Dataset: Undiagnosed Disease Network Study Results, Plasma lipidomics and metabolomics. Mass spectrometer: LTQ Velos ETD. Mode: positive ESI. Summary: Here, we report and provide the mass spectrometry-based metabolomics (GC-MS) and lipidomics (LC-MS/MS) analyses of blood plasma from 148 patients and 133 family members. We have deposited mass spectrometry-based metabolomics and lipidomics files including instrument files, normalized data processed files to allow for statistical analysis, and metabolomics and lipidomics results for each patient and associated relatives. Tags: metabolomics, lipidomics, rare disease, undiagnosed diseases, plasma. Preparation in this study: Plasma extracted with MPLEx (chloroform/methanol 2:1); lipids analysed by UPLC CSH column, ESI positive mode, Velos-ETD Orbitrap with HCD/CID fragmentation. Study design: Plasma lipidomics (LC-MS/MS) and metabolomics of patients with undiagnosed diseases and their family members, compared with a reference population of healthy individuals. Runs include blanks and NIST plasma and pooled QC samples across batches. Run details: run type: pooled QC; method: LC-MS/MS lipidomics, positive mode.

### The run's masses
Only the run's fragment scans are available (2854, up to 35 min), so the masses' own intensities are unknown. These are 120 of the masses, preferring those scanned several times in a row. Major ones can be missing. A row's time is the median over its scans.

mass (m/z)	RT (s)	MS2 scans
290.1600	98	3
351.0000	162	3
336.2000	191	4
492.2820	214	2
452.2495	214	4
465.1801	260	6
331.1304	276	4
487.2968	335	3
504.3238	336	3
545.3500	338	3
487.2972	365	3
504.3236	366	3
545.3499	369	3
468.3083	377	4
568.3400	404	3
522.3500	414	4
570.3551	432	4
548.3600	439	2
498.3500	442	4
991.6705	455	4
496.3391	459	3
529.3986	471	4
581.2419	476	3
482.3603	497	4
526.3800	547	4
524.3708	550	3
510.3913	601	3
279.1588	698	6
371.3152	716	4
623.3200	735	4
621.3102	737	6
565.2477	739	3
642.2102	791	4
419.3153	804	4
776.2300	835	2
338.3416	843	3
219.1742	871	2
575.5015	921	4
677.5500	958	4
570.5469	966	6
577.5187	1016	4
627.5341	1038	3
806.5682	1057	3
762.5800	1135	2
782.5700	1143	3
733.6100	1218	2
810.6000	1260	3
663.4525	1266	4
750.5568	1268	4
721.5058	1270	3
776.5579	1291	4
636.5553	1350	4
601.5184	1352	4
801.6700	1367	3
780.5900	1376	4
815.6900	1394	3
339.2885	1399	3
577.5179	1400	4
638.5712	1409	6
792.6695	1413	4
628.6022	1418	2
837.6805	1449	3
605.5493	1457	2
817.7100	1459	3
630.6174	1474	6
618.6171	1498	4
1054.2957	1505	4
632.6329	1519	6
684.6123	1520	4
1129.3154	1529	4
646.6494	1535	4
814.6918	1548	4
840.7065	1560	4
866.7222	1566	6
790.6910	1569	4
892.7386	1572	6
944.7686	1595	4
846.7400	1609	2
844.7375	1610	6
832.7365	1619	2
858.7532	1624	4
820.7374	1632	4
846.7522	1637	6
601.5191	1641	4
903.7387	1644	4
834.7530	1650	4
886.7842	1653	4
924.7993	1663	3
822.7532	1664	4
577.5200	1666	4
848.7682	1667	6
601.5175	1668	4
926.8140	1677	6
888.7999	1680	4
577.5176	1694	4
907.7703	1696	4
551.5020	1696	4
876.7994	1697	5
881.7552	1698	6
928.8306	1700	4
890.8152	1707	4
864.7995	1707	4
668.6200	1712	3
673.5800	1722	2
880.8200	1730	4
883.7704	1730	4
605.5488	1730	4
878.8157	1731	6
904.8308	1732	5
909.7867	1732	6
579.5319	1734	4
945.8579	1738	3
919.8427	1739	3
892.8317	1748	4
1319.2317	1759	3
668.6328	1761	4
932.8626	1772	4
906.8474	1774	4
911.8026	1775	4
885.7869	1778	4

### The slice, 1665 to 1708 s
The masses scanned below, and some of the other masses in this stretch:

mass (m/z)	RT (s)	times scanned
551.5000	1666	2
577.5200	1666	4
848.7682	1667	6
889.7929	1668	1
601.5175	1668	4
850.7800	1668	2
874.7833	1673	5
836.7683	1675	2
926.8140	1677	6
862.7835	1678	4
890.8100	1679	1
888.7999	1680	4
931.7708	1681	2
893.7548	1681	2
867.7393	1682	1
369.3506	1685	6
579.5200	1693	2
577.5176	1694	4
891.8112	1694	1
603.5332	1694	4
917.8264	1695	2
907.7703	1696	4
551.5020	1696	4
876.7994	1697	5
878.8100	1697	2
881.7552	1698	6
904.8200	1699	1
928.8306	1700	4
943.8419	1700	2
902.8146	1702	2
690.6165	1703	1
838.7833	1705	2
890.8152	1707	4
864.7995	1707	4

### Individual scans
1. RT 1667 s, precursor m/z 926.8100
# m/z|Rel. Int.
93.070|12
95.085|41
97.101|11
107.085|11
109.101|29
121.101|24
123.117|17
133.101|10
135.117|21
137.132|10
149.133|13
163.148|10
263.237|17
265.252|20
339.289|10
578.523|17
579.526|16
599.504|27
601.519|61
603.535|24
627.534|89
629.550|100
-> Tentative composition C59H106NO6+.

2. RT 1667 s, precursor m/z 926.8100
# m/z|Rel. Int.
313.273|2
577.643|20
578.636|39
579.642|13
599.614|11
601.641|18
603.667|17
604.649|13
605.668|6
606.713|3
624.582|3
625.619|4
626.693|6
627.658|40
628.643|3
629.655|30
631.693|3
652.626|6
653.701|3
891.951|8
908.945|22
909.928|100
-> Tentative composition C59H106NO6+. The selected precursor is its M+2 isotope peak.

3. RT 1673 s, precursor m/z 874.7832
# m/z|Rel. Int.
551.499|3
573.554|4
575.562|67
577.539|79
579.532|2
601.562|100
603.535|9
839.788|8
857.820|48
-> Ion formula C55H104NO6+; adduct and structure open. This scan alone may not settle the call. Estimated probability 0.91.
Peak assignments:
  603.535: C39H71O4+

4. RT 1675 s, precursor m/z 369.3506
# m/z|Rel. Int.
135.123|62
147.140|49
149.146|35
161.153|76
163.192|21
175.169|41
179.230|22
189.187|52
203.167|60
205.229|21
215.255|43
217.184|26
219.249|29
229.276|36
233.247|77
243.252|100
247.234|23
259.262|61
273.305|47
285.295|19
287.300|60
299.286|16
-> Tentative composition C27H45+. This scan alone may not settle the call. Some main peaks are unassigned, so the spectrum may be mixed.

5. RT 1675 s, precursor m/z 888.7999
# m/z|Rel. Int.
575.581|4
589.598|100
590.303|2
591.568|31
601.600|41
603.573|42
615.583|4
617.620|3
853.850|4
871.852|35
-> Tentative composition C56H106NO6+.

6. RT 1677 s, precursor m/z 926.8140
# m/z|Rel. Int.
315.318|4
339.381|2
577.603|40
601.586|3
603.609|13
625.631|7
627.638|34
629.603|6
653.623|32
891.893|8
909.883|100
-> Tentative composition C59H108NO6+.

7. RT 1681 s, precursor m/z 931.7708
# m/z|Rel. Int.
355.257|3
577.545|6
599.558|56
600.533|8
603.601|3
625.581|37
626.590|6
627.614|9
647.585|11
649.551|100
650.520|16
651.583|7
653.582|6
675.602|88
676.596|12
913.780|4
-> Tentative composition C59H104NaO6+.

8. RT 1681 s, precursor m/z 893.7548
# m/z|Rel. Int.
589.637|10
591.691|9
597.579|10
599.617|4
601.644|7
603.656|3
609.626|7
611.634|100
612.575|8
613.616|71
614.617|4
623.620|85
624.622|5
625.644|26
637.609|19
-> Ion formula C56H102NaO6+; adduct and structure open. This scan alone may not settle the call.

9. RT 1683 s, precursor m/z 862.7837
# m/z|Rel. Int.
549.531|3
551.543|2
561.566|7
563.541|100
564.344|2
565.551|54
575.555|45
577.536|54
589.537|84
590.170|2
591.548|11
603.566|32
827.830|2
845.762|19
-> Ion formula C54H104NO6+; adduct and structure open. This scan alone may not settle the call.

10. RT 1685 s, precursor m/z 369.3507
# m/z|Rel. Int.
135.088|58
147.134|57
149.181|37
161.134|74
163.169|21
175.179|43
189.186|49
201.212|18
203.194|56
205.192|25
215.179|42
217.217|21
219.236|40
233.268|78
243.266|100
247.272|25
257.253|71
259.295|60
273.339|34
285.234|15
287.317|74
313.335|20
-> Tentative composition C27H45+. This scan alone may not settle the call. Some main peaks are unassigned, so the spectrum may be mixed.

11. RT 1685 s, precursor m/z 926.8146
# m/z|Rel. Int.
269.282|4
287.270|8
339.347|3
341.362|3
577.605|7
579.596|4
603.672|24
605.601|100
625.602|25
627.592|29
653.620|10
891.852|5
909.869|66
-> Tentative composition C59H108NO6+. Estimated probability 0.80.
Peak assignments:
  627.592: C39H79O5+
  605.601: C44H77+

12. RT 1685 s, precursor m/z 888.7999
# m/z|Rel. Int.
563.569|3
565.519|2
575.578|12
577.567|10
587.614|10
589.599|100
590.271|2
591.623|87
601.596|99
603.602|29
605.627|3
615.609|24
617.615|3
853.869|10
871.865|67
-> Tentative composition C56H106NO6+. This scan alone may not settle the call.

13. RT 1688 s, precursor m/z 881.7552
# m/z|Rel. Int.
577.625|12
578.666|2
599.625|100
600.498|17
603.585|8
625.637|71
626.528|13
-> Ion formula C55H102NaO6+; adduct and structure open. This scan alone may not settle the call.

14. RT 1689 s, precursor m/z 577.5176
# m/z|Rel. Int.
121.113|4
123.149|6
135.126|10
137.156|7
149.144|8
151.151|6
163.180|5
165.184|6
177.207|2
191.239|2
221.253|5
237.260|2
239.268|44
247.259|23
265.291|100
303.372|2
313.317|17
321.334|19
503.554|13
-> Ion formula C37H69O4+; adduct and structure open. This scan alone may not settle the call.

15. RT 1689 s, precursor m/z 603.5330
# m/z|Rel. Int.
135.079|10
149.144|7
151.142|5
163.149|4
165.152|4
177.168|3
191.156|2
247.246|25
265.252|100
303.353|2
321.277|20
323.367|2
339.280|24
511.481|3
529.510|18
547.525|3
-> Ion C39H71O4+, likely [M+H-H2O]+ of C39H72O5; structure open. Estimated probability 0.90. Class: Glycerolipids. This scan alone may not settle the call.
Peak assignments:
  265.252: C18H33O+

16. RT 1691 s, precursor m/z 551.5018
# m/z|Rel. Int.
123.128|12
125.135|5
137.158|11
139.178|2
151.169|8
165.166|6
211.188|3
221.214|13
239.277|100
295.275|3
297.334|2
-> Ion formula C35H67O4+; adduct and structure open. This scan alone may not settle the call. Some main peaks are unassigned, so the spectrum may be mixed.

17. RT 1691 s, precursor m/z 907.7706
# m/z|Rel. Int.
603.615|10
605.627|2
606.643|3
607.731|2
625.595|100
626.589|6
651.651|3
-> Ion formula C57H104NaO6+; adduct and structure open. This scan alone may not settle the call.

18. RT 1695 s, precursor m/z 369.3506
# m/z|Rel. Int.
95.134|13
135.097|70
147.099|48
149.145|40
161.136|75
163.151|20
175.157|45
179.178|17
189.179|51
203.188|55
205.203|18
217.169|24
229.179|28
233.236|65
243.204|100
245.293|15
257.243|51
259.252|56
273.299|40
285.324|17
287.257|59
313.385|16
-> Ion formula C27H45+; adduct and structure open. This scan alone may not settle the call. Some main peaks are unassigned, so the spectrum may be mixed.

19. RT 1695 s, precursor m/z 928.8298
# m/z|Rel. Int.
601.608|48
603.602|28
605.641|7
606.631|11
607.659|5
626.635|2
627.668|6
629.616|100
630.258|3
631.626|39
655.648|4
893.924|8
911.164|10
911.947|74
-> Ion formula C59H110NO6+; adduct and structure open. This scan alone may not settle the call.

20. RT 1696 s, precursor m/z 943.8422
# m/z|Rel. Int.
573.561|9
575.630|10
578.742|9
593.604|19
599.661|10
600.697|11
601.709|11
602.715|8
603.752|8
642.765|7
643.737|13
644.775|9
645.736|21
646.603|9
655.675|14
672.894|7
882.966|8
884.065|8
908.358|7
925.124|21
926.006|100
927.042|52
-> Tentative composition C59H111N2O6+. Another ion of the same compound would help confirm this.

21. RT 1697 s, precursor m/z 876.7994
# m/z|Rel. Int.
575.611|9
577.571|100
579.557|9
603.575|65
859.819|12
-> Ion formula C55H106NO6+; adduct and structure open. This scan alone may not settle the call.

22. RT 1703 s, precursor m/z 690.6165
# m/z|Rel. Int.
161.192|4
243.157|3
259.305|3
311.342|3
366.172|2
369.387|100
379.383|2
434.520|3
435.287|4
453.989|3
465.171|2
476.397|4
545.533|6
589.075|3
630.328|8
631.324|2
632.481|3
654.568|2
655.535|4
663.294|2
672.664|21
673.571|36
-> Tentative composition C47H80NO2+. This scan alone may not settle the call. Some main peaks are unassigned, so the spectrum may be mixed.

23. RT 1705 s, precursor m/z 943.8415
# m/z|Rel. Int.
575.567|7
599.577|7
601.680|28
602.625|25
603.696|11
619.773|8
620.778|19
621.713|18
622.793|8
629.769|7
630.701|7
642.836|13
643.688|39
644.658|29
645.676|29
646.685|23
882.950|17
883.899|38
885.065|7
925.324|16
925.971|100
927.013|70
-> Tentative composition C59H111N2O6+. Another ion of the same compound would help confirm this.

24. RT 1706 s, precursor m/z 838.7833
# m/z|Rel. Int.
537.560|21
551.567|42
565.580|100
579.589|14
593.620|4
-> Tentative composition C52H104NO6+. Estimated probability 0.82.
Peak assignments:
  537.560: C36H73O2+

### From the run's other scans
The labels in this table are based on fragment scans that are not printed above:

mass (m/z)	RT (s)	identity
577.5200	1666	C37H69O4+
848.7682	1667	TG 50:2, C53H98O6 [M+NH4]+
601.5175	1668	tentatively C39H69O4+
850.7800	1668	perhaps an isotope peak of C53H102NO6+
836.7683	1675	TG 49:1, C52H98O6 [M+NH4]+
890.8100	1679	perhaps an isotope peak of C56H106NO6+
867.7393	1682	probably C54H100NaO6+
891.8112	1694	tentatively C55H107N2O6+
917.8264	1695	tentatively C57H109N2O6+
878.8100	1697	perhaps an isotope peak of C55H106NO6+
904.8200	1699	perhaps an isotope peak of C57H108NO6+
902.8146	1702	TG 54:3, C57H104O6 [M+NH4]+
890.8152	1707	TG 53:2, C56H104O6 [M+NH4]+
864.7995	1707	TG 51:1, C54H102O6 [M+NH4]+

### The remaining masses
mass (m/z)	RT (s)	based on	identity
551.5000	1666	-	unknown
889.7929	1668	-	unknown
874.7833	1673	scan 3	probably C55H104NO6+
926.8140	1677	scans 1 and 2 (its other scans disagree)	perhaps an isotope peak of C59H106NO6+
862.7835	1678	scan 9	probably C54H104NO6+
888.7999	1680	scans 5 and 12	tentatively C56H106NO6+
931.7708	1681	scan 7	tentatively C59H104NaO6+
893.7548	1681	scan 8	probably C56H102NaO6+
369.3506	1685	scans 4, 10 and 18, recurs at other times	tentatively C27H45+ (the spectrum may be mixed) (perhaps background, or a peak's tail)
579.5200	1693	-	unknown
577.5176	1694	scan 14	probably C37H69O4+
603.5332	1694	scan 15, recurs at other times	probably C39H72O5 [M+H-H2O]+ (perhaps background, or a peak's tail)
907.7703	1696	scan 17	probably C57H104NaO6+
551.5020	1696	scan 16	probably C35H67O4+ (the spectrum may be mixed)
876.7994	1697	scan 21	probably C55H106NO6+
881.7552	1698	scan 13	probably C55H102NaO6+
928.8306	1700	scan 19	probably C59H110NO6+
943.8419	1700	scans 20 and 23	tentatively C59H111N2O6+
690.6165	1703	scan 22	tentatively C47H80NO2+ (the spectrum may be mixed)
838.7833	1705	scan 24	tentatively C52H104NO6+